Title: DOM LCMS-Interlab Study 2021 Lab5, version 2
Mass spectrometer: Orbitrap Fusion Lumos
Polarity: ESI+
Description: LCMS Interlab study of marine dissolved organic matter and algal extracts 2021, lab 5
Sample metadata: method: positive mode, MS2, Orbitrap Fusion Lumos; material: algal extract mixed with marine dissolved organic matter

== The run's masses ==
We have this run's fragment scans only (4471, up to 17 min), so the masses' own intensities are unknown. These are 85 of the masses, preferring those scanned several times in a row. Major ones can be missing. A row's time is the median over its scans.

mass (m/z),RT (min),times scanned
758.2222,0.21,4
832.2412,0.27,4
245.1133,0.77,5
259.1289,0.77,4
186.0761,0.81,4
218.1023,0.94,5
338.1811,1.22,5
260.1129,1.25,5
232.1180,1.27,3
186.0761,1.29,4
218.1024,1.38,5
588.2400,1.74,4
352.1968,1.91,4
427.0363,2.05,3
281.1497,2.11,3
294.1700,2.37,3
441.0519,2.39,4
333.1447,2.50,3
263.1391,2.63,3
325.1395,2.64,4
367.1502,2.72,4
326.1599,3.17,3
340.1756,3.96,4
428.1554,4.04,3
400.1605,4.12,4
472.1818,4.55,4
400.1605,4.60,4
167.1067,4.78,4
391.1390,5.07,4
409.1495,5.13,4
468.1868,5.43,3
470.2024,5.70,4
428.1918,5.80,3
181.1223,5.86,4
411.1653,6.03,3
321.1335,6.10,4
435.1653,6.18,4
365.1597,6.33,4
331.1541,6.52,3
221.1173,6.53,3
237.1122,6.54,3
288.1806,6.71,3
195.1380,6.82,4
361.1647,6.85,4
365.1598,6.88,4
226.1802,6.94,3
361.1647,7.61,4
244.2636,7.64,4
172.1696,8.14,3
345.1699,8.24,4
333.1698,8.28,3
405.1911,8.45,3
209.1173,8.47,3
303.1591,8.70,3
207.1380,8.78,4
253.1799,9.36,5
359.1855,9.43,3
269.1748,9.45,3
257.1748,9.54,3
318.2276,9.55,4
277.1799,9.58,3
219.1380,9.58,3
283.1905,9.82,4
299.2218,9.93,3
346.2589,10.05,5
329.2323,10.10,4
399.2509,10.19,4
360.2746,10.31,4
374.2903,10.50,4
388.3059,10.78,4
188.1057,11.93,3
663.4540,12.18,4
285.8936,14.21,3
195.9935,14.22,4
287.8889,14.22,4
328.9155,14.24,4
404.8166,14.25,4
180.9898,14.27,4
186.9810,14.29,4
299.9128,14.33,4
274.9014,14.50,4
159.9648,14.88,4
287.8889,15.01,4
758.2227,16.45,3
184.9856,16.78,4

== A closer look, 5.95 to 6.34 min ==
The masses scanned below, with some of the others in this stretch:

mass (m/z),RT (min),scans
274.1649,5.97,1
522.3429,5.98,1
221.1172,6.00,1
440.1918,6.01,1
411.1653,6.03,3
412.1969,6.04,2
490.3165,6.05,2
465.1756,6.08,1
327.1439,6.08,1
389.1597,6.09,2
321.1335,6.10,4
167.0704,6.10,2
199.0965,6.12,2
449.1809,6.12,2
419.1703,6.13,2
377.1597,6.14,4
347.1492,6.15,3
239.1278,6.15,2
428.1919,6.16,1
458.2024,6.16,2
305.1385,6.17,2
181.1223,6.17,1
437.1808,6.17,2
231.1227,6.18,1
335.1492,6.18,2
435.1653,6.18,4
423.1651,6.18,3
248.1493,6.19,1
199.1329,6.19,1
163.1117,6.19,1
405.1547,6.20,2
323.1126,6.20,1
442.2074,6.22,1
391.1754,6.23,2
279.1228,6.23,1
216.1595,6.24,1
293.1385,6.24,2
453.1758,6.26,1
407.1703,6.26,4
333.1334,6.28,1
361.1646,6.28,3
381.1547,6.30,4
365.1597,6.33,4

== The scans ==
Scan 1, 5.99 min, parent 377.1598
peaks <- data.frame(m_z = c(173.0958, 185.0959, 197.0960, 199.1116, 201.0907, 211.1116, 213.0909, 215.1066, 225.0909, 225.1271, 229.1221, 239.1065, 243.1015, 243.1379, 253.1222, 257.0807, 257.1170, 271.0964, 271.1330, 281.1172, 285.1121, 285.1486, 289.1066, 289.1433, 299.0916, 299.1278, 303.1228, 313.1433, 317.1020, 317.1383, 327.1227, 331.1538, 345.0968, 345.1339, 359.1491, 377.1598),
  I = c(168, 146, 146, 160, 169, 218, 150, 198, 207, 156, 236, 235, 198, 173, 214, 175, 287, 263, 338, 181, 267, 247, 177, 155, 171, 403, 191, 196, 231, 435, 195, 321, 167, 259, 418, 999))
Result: The ion is C20H25O7+. Confidence 1.00.
Annotated peaks:
- 173.0958: C12H13O+
- 185.0959: C13H13O+
- 197.0960: C14H13O+
- 199.1116: C14H15O+
- 201.0907: C13H13O2+
- 211.1116: C15H15O+
- 213.0909: C14H13O2+
- 215.1066: C14H15O2+
- 225.0909: C15H13O2+
- 225.1271: C16H17O+
- 229.1221: C15H17O2+
- 239.1065: C16H15O2+
- 243.1015: C15H15O3+
- 243.1379: C16H19O2+
- 253.1222: C17H17O2+
- 257.0807: C15H13O4+
- 257.1170: C16H17O3+
- 271.0964: C16H15O4+
- 271.1330: C17H19O3+
- 281.1172: C18H17O3+
- 285.1121: C17H17O4+
- 285.1486: C18H21O3+
- 289.1066: C16H17O5+
- 289.1433: C17H21O4+
- 299.0916: C17H15O5+
- 299.1278: C18H19O4+
- 303.1228: C17H19O5+
- 313.1433: C19H21O4+
- 317.1020: C17H17O6+
- 317.1383: C18H21O5+
- 327.1227: C19H19O5+
- 331.1538: C19H23O5+
- 359.1491: C20H23O6+
- 377.1598: precursor

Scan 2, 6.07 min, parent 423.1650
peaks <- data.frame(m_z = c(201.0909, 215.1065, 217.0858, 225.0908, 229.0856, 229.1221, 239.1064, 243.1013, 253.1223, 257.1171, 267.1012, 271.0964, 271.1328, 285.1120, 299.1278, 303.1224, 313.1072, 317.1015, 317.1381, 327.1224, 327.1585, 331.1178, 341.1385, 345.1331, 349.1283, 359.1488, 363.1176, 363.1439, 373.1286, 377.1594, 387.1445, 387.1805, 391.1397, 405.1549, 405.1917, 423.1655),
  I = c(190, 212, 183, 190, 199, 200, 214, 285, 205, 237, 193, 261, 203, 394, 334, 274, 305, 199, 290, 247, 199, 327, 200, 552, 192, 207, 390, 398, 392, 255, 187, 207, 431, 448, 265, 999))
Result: C21H27O9+; most likely C21H26O9 as [M+H]+. No structure assigned. Confidence 0.90.
Annotated peaks:
- 201.0909: C13H13O2+
- 215.1065: C14H15O2+
- 217.0858: C13H13O3+
- 225.0908: C15H13O2+
- 229.0856: C14H13O3+
- 229.1221: C15H17O2+
- 239.1064: C16H15O2+
- 243.1013: C15H15O3+
- 253.1223: C17H17O2+
- 257.1171: C16H17O3+
- 271.0964: C16H15O4+
- 271.1328: C17H19O3+
- 285.1120: C17H17O4+
- 299.1278: C18H19O4+
- 303.1224: C17H19O5+
- 313.1072: C18H17O5+
- 317.1015: C17H17O6+
- 317.1381: C18H21O5+
- 327.1224: C19H19O5+
- 327.1585: C20H23O4+
- 331.1178: C18H19O6+
- 341.1385: C20H21O5+
- 345.1331: C19H21O6+
- 349.1283: C18H21O7+
- 359.1488: C20H23O6+
- 363.1439: C19H23O7+
- 373.1286: C20H21O7+
- 377.1594: C20H25O7+
- 405.1549: C21H25O8+
- 423.1655: precursor

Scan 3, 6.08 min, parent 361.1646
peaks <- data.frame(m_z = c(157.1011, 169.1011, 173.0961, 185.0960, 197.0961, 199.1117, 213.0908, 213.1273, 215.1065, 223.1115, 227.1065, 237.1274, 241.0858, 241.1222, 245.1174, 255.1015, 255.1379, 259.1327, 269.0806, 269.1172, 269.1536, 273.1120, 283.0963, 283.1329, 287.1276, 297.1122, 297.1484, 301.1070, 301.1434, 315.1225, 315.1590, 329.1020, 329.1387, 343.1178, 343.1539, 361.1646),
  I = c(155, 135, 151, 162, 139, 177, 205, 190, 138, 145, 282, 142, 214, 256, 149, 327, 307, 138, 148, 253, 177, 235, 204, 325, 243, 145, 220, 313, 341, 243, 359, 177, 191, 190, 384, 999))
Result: The ion is C20H25O6+. May be an in-source fragment. Confidence 1.00.
Annotated peaks:
- 157.1011: C12H13+
- 169.1011: C13H13+
- 173.0961: C12H13O+
- 185.0960: C13H13O+
- 197.0961: C14H13O+
- 199.1117: C14H15O+
- 213.0908: C14H13O2+
- 213.1273: C15H17O+
- 215.1065: C14H15O2+
- 223.1115: C16H15O+
- 227.1065: C15H15O2+
- 237.1274: C17H17O+
- 241.0858: C15H13O3+
- 241.1222: C16H17O2+
- 245.1174: C15H17O3+
- 255.1015: C16H15O3+
- 255.1379: C17H19O2+
- 259.1327: C16H19O3+
- 269.1172: C17H17O3+
- 269.1536: C18H21O2+
- 273.1120: C16H17O4+
- 283.0963: C17H15O4+
- 283.1329: C18H19O3+
- 287.1276: C17H19O4+
- 297.1122: C18H17O4+
- 297.1484: C19H21O3+
- 301.1070: C17H17O5+
- 301.1434: C18H21O4+
- 315.1225: C18H19O5+
- 315.1590: C19H23O4+
- 329.1387: C19H21O5+
- 343.1539: C20H23O5+
- 361.1646: precursor

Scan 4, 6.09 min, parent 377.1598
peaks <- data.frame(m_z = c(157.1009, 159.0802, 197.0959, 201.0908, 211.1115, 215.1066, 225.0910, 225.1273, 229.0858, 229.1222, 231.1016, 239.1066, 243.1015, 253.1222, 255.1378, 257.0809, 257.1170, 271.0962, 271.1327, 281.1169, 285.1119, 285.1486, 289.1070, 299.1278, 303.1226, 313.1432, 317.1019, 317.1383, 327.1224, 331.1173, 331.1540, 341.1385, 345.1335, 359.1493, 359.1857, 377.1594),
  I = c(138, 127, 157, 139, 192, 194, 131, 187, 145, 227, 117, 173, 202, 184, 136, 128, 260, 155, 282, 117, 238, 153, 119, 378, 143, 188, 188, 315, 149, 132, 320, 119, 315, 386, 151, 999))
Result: Ion formula probably C20H25O7+. Confidence 0.80.
Annotated peaks:
- 157.1009: C12H13+
- 159.0802: C11H11O+
- 197.0959: C14H13O+
- 201.0908: C13H13O2+
- 211.1115: C15H15O+
- 215.1066: C14H15O2+
- 225.0910: C15H13O2+
- 225.1273: C16H17O+
- 229.0858: C14H13O3+
- 229.1222: C15H17O2+
- 231.1016: C14H15O3+
- 239.1066: C16H15O2+
- 243.1015: C15H15O3+
- 253.1222: C17H17O2+
- 255.1378: C17H19O2+
- 257.0809: C15H13O4+
- 257.1170: C16H17O3+
- 271.0962: C16H15O4+
- 271.1327: C17H19O3+
- 281.1169: C18H17O3+
- 285.1119: C17H17O4+
- 285.1486: C18H21O3+
- 289.1070: C16H17O5+
- 299.1278: C18H19O4+
- 303.1226: C17H19O5+
- 313.1432: C19H21O4+
- 317.1019: C17H17O6+
- 317.1383: C18H21O5+
- 327.1224: C19H19O5+
- 331.1173: C18H19O6+
- 331.1540: C19H23O5+
- 341.1385: C20H21O5+
- 345.1335: C19H21O6+
- 359.1493: C20H23O6+
- 377.1594: precursor

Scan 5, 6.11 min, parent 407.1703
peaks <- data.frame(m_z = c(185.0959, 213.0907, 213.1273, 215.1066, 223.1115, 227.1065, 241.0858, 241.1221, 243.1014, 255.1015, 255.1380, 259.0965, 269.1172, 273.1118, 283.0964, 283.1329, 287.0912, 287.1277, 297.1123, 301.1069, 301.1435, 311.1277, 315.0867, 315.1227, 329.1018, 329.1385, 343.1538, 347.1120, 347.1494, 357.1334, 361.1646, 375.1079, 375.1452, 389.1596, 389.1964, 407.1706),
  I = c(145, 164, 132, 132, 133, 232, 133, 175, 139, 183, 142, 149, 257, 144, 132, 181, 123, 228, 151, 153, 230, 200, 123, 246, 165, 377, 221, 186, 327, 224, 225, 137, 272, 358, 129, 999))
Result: C21H27O8+; most likely C21H26O8 as [M+H]+. No structure assigned. Confidence 0.85.
Annotated peaks:
- 185.0959: C13H13O+
- 213.0907: C14H13O2+
- 213.1273: C15H17O+
- 215.1066: C14H15O2+
- 223.1115: C16H15O+
- 227.1065: C15H15O2+
- 241.0858: C15H13O3+
- 241.1221: C16H17O2+
- 243.1014: C15H15O3+
- 255.1015: C16H15O3+
- 255.1380: C17H19O2+
- 259.0965: C15H15O4+
- 269.1172: C17H17O3+
- 273.1118: C16H17O4+
- 283.1329: C18H19O3+
- 287.0912: C16H15O5+
- 287.1277: C17H19O4+
- 297.1123: C18H17O4+
- 301.1069: C17H17O5+
- 301.1435: C18H21O4+
- 311.1277: C19H19O4+
- 315.1227: C18H19O5+
- 329.1018: C18H17O6+
- 329.1385: C19H21O5+
- 343.1538: C20H23O5+
- 347.1120: C18H19O7+
- 347.1494: C19H23O6+
- 357.1334: C20H21O6+
- 361.1646: C20H25O6+
- 389.1596: C21H25O7+
- 407.1706: precursor

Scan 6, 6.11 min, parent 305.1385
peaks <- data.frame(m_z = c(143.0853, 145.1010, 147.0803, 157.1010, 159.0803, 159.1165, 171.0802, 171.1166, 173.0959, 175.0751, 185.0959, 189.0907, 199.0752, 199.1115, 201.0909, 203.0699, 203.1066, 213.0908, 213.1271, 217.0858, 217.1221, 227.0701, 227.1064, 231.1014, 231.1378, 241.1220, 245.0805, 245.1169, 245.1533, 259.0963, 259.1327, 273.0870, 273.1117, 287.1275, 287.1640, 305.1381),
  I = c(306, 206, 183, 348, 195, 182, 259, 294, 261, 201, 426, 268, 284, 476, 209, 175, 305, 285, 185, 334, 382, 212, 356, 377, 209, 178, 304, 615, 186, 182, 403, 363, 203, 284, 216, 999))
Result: The ion is C17H21O5+. Confidence 1.00.
Annotated peaks:
- 143.0853: C11H11+
- 145.1010: C11H13+
- 147.0803: C10H11O+
- 157.1010: C12H13+
- 159.0803: C11H11O+
- 159.1165: C12H15+
- 171.0802: C12H11O+
- 171.1166: C13H15+
- 173.0959: C12H13O+
- 175.0751: C11H11O2+
- 185.0959: C13H13O+
- 189.0907: C12H13O2+
- 199.0752: C13H11O2+
- 199.1115: C14H15O+
- 201.0909: C13H13O2+
- 203.0699: C12H11O3+
- 203.1066: C13H15O2+
- 213.0908: C14H13O2+
- 213.1271: C15H17O+
- 217.0858: C13H13O3+
- 217.1221: C14H17O2+
- 227.0701: C14H11O3+
- 227.1064: C15H15O2+
- 231.1014: C14H15O3+
- 231.1378: C15H19O2+
- 241.1220: C16H17O2+
- 245.0805: C14H13O4+
- 245.1169: C15H17O3+
- 259.0963: C15H15O4+
- 259.1327: C16H19O3+
- 273.1117: C16H17O4+
- 287.1275: C17H19O4+
- 305.1381: precursor

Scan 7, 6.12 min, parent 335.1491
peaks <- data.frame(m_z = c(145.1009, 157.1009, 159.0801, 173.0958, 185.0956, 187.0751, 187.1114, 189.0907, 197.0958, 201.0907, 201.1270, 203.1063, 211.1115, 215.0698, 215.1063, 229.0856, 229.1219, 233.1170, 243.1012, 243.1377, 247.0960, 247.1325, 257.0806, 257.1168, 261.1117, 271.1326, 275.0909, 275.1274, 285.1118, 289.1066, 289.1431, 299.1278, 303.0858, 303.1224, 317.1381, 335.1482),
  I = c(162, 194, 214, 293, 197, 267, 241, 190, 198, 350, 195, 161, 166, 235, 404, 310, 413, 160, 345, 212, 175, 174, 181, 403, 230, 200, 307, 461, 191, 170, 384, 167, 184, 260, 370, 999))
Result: The ion is C18H23O6+. Confidence 1.00.
Annotated peaks:
- 145.1009: C11H13+
- 157.1009: C12H13+
- 159.0801: C11H11O+
- 173.0958: C12H13O+
- 185.0956: C13H13O+
- 187.0751: C12H11O2+
- 187.1114: C13H15O+
- 189.0907: C12H13O2+
- 197.0958: C14H13O+
- 201.0907: C13H13O2+
- 201.1270: C14H17O+
- 203.1063: C13H15O2+
- 211.1115: C15H15O+
- 215.0698: C13H11O3+
- 215.1063: C14H15O2+
- 229.0856: C14H13O3+
- 229.1219: C15H17O2+
- 233.1170: C14H17O3+
- 243.1012: C15H15O3+
- 243.1377: C16H19O2+
- 247.0960: C14H15O4+
- 247.1325: C15H19O3+
- 257.0806: C15H13O4+
- 257.1168: C16H17O3+
- 261.1117: C15H17O4+
- 271.1326: C17H19O3+
- 275.0909: C15H15O5+
- 275.1274: C16H19O4+
- 285.1118: C17H17O4+
- 289.1066: C16H17O5+
- 289.1431: C17H21O4+
- 299.1278: C18H19O4+
- 303.1224: C17H19O5+
- 317.1381: C18H21O5+
- 335.1482: precursor

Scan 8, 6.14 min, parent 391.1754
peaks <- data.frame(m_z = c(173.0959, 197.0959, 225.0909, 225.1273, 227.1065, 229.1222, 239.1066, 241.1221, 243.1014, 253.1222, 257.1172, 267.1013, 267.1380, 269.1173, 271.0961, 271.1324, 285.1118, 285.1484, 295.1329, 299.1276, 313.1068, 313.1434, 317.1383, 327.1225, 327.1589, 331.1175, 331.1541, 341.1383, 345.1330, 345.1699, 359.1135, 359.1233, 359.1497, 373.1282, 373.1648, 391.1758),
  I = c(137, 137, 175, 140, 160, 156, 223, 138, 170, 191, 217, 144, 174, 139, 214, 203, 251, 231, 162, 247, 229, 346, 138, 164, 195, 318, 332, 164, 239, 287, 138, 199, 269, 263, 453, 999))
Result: The ion is C21H27O7+. Confidence 1.00.
Annotated peaks:
- 173.0959: C12H13O+
- 197.0959: C14H13O+
- 225.0909: C15H13O2+
- 225.1273: C16H17O+
- 227.1065: C15H15O2+
- 229.1222: C15H17O2+
- 239.1066: C16H15O2+
- 241.1221: C16H17O2+
- 243.1014: C15H15O3+
- 253.1222: C17H17O2+
- 257.1172: C16H17O3+
- 267.1380: C18H19O2+
- 269.1173: C17H17O3+
- 271.0961: C16H15O4+
- 271.1324: C17H19O3+
- 285.1118: C17H17O4+
- 285.1484: C18H21O3+
- 295.1329: C19H19O3+
- 299.1276: C18H19O4+
- 313.1068: C18H17O5+
- 313.1434: C19H21O4+
- 317.1383: C18H21O5+
- 327.1225: C19H19O5+
- 327.1589: C20H23O4+
- 331.1175: C18H19O6+
- 331.1541: C19H23O5+
- 341.1383: C20H21O5+
- 345.1330: C19H21O6+
- 345.1699: C20H25O5+
- 373.1648: C21H25O6+
- 391.1758: precursor

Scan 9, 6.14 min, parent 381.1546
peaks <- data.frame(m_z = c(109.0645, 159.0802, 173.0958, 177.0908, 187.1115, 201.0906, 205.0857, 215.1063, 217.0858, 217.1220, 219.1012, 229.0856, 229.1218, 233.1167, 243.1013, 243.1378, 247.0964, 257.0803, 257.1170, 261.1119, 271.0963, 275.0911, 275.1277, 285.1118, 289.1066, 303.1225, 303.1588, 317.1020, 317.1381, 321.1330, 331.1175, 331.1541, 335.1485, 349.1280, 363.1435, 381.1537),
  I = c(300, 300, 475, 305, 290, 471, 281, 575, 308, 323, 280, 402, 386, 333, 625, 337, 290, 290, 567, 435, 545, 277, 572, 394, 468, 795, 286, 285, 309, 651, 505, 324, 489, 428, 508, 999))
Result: C19H25O8+; most likely C19H24O8 as [M+H]+. No structure assigned. Confidence 0.93.
Annotated peaks:
- 109.0645: C7H9O+
- 159.0802: C11H11O+
- 173.0958: C12H13O+
- 177.0908: C11H13O2+
- 187.1115: C13H15O+
- 201.0906: C13H13O2+
- 205.0857: C12H13O3+
- 215.1063: C14H15O2+
- 217.0858: C13H13O3+
- 217.1220: C14H17O2+
- 219.1012: C13H15O3+
- 229.0856: C14H13O3+
- 229.1218: C15H17O2+
- 233.1167: C14H17O3+
- 243.1013: C15H15O3+
- 243.1378: C16H19O2+
- 247.0964: C14H15O4+
- 257.1170: C16H17O3+
- 261.1119: C15H17O4+
- 271.0963: C16H15O4+
- 275.0911: C15H15O5+
- 275.1277: C16H19O4+
- 285.1118: C17H17O4+
- 289.1066: C16H17O5+
- 303.1225: C17H19O5+
- 303.1588: C18H23O4+
- 317.1020: C17H17O6+
- 317.1381: C18H21O5+
- 321.1330: C17H21O6+
- 331.1175: C18H19O6+
- 335.1485: C18H23O6+
- 349.1280: C18H21O7+
- 363.1435: C19H23O7+
- 381.1537: precursor

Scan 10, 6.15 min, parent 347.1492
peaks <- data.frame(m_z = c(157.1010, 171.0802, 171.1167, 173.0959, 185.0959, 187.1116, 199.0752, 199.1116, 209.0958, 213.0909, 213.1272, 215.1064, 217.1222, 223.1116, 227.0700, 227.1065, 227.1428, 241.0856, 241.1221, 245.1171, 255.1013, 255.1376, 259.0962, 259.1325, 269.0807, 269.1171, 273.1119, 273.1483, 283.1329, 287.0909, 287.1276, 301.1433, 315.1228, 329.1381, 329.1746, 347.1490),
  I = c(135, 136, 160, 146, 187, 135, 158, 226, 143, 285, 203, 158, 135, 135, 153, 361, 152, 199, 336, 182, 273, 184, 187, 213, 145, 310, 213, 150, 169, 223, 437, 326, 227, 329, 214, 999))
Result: The ion is C19H23O6+. Confidence 1.00.
Annotated peaks:
- 157.1010: C12H13+
- 171.0802: C12H11O+
- 171.1167: C13H15+
- 173.0959: C12H13O+
- 185.0959: C13H13O+
- 187.1116: C13H15O+
- 199.0752: C13H11O2+
- 199.1116: C14H15O+
- 209.0958: C15H13O+
- 213.0909: C14H13O2+
- 213.1272: C15H17O+
- 215.1064: C14H15O2+
- 217.1222: C14H17O2+
- 223.1116: C16H15O+
- 227.0700: C14H11O3+
- 227.1065: C15H15O2+
- 227.1428: C16H19O+
- 241.0856: C15H13O3+
- 241.1221: C16H17O2+
- 245.1171: C15H17O3+
- 255.1013: C16H15O3+
- 255.1376: C17H19O2+
- 259.0962: C15H15O4+
- 259.1325: C16H19O3+
- 269.0807: C16H13O4+
- 269.1171: C17H17O3+
- 273.1119: C16H17O4+
- 273.1483: C17H21O3+
- 283.1329: C18H19O3+
- 287.0909: C16H15O5+
- 287.1276: C17H19O4+
- 301.1433: C18H21O4+
- 315.1228: C18H19O5+
- 329.1381: C19H21O5+
- 347.1490: precursor

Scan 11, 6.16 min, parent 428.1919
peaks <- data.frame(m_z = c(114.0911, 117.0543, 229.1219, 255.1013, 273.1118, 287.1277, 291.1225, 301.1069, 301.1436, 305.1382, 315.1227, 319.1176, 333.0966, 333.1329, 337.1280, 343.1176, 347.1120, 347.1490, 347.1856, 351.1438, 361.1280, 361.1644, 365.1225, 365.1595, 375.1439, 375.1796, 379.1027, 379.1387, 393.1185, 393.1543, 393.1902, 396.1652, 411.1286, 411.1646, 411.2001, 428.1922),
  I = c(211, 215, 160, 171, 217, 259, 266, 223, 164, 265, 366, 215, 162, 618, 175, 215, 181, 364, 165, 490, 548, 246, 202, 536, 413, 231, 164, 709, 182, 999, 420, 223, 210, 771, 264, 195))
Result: The ion is C20H30NO9+. Confidence 1.00.
Annotated peaks:
- 117.0543: C5H9O3+
- 229.1219: C15H17O2+
- 287.1277: C17H19O4+
- 291.1225: C16H19O5+
- 301.1069: C17H17O5+
- 301.1436: C18H21O4+
- 305.1382: C17H21O5+
- 315.1227: C18H19O5+
- 319.1176: C17H19O6+
- 333.0966: C17H17O7+
- 333.1329: C18H21O6+
- 337.1280: C17H21O7+
- 343.1176: C19H19O6+
- 347.1120: C18H19O7+
- 347.1490: C19H23O6+
- 351.1438: C18H23O7+
- 361.1280: C19H21O7+
- 365.1225: C18H21O8+
- 365.1595: C19H25O7+
- 375.1439: C20H23O7+
- 379.1387: C19H23O8+
- 393.1543: C20H25O8+
- 396.1652: C19H26NO8+
- 411.1646: C20H27O9+
- 428.1922: precursor

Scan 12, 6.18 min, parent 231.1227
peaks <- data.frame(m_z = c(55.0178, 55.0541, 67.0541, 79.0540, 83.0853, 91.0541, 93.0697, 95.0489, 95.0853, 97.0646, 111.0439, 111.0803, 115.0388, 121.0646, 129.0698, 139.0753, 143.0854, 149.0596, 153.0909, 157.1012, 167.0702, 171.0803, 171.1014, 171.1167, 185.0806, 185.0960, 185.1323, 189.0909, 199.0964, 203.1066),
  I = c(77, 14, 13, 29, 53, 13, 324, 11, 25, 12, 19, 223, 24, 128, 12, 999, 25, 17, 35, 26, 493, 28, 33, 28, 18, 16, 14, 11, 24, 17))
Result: C11H19O5+; most likely C11H18O5 as [M+H]+. No structure assigned. Confidence 0.98.
Structure candidates for C11H18O5 [M+H]+, most likely first:
- dimethyl 4-oxononanedioate, COC(=O)CCCCC(=O)CCC(=O)OC (18%)
- not listed (82%)
Annotated peaks:
- 55.0178: C3H3O+
- 83.0853: C6H11+
- 93.0697: C7H9+
- 111.0803: C7H11O+
- 121.0646: C8H9O+
- 139.0753: C8H11O2+
- 167.0702: C9H11O3+

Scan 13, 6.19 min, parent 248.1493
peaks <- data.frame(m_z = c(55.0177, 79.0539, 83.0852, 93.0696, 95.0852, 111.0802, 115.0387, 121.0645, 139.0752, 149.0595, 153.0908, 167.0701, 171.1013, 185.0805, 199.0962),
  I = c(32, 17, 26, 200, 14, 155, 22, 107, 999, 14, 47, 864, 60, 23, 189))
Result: Comes out with scan 12, and together they fit one molecule, C11H18O5, as [M+H]+ there and [M+NH4]+ here. So this ion is probably C11H22NO5+.
Annotated peaks:
- 93.0696: C7H9+
- 111.0802: C7H11O+
- 121.0645: C8H9O+
- 139.0752: C8H11O2+
- 153.0908: C9H13O2+
- 167.0701: C9H11O3+
- 171.1013: C9H15O3+
- 199.0962: C10H15O4+

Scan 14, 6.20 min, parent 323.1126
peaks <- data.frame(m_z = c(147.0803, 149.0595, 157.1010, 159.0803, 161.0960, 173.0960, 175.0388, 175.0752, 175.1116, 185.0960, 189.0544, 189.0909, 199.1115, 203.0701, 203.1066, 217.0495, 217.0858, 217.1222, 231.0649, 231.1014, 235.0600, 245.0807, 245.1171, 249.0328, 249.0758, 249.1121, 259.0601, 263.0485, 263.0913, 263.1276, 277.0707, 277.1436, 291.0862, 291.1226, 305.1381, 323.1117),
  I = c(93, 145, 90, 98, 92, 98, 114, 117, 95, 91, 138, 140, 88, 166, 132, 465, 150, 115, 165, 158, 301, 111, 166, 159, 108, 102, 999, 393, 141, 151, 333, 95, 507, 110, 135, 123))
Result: C16H19O7+; most likely C16H18O7 as [M+H]+. No structure assigned. Confidence 0.83.
Annotated peaks:
- 147.0803: C10H11O+
- 149.0595: C9H9O2+
- 157.1010: C12H13+
- 159.0803: C11H11O+
- 161.0960: C11H13O+
- 173.0960: C12H13O+
- 175.0388: C10H7O3+
- 175.0752: C11H11O2+
- 175.1116: C12H15O+
- 185.0960: C13H13O+
- 189.0544: C11H9O3+
- 189.0909: C12H13O2+
- 199.1115: C14H15O+
- 203.0701: C12H11O3+
- 203.1066: C13H15O2+
- 217.0495: C12H9O4+
- 217.0858: C13H13O3+
- 217.1222: C14H17O2+
- 231.0649: C13H11O4+
- 231.1014: C14H15O3+
- 235.0600: C12H11O5+
- 245.0807: C14H13O4+
- 245.1171: C15H17O3+
- 249.0758: C13H13O5+
- 249.1121: C14H17O4+
- 259.0601: C14H11O5+
- 263.0913: C14H15O5+
- 277.0707: C14H13O6+
- 291.0862: C15H15O6+
- 323.1117: precursor

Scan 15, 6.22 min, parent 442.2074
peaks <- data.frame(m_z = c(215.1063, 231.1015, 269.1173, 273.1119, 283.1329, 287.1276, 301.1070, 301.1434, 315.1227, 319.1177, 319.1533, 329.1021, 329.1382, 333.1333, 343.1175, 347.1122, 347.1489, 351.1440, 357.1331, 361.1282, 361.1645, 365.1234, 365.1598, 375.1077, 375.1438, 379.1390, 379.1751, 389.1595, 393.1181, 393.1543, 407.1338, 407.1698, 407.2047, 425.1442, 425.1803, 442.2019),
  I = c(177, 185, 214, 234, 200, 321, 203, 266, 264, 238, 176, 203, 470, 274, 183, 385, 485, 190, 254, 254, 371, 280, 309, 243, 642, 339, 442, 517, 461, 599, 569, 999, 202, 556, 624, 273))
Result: C21H32NO9+; most likely C21H28O9 as [M+NH4]+. No structure assigned. Confidence 0.97.
Annotated peaks:
- 215.1063: C14H15O2+
- 231.1015: C14H15O3+
- 283.1329: C18H19O3+
- 301.1434: C18H21O4+
- 315.1227: C18H19O5+
- 319.1533: C18H23O5+
- 329.1021: C18H17O6+
- 329.1382: C19H21O5+
- 333.1333: C18H21O6+
- 343.1175: C19H19O6+
- 347.1122: C18H19O7+
- 347.1489: C19H23O6+
- 351.1440: C18H23O7+
- 357.1331: C20H21O6+
- 361.1282: C19H21O7+
- 361.1645: C20H25O6+
- 365.1234: C18H21O8+
- 365.1598: C19H25O7+
- 375.1438: C20H23O7+
- 379.1390: C19H23O8+
- 379.1751: C20H27O7+
- 389.1595: C21H25O7+
- 393.1543: C20H25O8+
- 407.1698: C21H27O8+
- 425.1803: C21H29O9+
- 442.2019: precursor

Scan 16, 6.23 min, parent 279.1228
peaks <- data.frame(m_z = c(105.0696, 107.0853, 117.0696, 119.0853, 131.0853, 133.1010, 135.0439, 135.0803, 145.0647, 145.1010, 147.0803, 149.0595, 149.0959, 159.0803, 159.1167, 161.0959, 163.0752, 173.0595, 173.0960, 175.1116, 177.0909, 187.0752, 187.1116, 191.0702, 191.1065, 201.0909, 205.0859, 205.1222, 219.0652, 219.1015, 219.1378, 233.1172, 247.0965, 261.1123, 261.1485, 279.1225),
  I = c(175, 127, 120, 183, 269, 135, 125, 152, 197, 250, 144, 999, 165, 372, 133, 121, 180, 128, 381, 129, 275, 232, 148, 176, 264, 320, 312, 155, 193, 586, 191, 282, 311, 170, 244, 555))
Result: The ion is C15H19O5+. Confidence 1.00.
Annotated peaks:
- 105.0696: C8H9+
- 107.0853: C8H11+
- 117.0696: C9H9+
- 119.0853: C9H11+
- 131.0853: C10H11+
- 133.1010: C10H13+
- 135.0439: C8H7O2+
- 135.0803: C9H11O+
- 145.0647: C10H9O+
- 145.1010: C11H13+
- 147.0803: C10H11O+
- 149.0595: C9H9O2+
- 149.0959: C10H13O+
- 159.0803: C11H11O+
- 159.1167: C12H15+
- 161.0959: C11H13O+
- 163.0752: C10H11O2+
- 173.0595: C11H9O2+
- 173.0960: C12H13O+
- 175.1116: C12H15O+
- 177.0909: C11H13O2+
- 187.0752: C12H11O2+
- 187.1116: C13H15O+
- 191.0702: C11H11O3+
- 191.1065: C12H15O2+
- 201.0909: C13H13O2+
- 205.0859: C12H13O3+
- 205.1222: C13H17O2+
- 219.0652: C12H11O4+
- 219.1015: C13H15O3+
- 233.1172: C14H17O3+
- 247.0965: C14H15O4+
- 261.1123: C15H17O4+
- 279.1225: precursor

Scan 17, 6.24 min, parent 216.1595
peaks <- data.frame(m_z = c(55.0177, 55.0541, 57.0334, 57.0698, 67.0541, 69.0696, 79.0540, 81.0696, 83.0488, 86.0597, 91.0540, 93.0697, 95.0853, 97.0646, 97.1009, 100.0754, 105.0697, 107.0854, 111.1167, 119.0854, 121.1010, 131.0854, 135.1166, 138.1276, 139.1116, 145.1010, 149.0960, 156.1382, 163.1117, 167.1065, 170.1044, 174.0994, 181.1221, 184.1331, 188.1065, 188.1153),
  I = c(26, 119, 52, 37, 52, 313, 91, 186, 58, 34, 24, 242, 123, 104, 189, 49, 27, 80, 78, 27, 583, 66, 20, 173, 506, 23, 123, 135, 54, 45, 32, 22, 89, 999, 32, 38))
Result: C11H22NO3+; most likely C11H21NO3 as [M+H]+. No structure assigned. Confidence 0.97. Class: Fatty Acyls.
Annotated peaks:
- 55.0541: C4H7+
- 57.0334: C3H5O+
- 67.0541: C5H7+
- 69.0696: C5H9+
- 79.0540: C6H7+
- 81.0696: C6H9+
- 83.0488: C5H7O+
- 93.0697: C7H9+
- 95.0853: C7H11+
- 97.0646: C6H9O+
- 97.1009: C7H13+
- 100.0754: C5H10NO+
- 107.0854: C8H11+
- 111.1167: C8H15+
- 121.1010: C9H13+
- 131.0854: C10H11+
- 138.1276: C9H16N+
- 139.1116: C9H15O+
- 149.0960: C10H13O+
- 156.1382: C9H18NO+
- 163.1117: C11H15O+
- 167.1065: C10H15O2+
- 181.1221: C11H17O2+
- 184.1331: C10H18NO2+

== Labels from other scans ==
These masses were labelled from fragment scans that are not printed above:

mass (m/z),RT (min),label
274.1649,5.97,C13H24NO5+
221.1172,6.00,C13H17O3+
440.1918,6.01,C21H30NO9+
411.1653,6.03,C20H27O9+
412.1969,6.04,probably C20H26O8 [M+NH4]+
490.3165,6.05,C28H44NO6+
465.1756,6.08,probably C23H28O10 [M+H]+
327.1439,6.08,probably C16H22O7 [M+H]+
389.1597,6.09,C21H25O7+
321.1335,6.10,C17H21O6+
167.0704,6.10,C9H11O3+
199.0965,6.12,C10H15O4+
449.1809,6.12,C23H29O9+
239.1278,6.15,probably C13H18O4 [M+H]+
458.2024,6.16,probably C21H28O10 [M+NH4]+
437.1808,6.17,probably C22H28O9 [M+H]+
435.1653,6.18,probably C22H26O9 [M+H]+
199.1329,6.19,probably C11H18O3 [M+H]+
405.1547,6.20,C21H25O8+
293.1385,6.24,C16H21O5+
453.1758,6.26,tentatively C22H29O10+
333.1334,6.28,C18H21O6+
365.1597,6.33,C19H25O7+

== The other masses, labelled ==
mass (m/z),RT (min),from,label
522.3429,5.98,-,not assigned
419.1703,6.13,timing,probably [M+H-H2O]+ of the molecule that gives 437.1808 (C22H28O9)
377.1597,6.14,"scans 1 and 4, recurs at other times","C20H25O7+ (perhaps background, or a peak's tail)"
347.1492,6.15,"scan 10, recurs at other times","C19H23O6+ (perhaps background, or a peak's tail)"
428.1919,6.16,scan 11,C20H30NO9+
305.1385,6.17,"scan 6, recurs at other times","C17H21O5+ (perhaps background, or a peak's tail)"
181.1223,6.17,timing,probably [M+H-H2O]+ of the molecule that gives 199.1329 (C11H18O3)
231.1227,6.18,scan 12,probably C11H18O5 [M+H]+
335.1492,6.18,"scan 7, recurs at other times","C18H23O6+ (perhaps background, or a peak's tail)"
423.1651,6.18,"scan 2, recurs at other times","probably C21H26O9 [M+H]+ (perhaps background, or a peak's tail)"
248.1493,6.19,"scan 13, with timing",probably [M+NH4]+ of the molecule that gives 231.1227 (C11H18O5)
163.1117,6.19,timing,probably [M+H-2H2O]+ of the molecule that gives 199.1329 (C11H18O3)
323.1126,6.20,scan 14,probably C16H18O7 [M+H]+
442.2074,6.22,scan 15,probably C21H28O9 [M+NH4]+
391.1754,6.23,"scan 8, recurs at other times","C21H27O7+ (perhaps background, or a peak's tail)"
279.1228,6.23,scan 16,C15H19O5+
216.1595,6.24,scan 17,probably C11H21NO3 [M+H]+
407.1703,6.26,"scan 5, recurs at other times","probably C21H26O8 [M+H]+ (perhaps background, or a peak's tail)"
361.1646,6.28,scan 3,C20H25O6+
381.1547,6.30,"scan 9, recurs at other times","probably C19H24O8 [M+H]+ (perhaps background, or a peak's tail)"

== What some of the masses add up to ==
- At 6.17 min, 2 masses probably come from one molecule, C22H28O9: 437.1808 [M+H]+ and 419.1703 [M+H-H2O]+.
- At 6.18 min, 2 masses probably come from one molecule, C11H18O5: 231.1227 [M+H]+ and 248.1493 [M+NH4]+.
- At 6.19 min, 3 masses probably come from one molecule, C11H18O3: 199.1329 [M+H]+, 181.1223 [M+H-H2O]+ and 163.1117 [M+H-2H2O]+.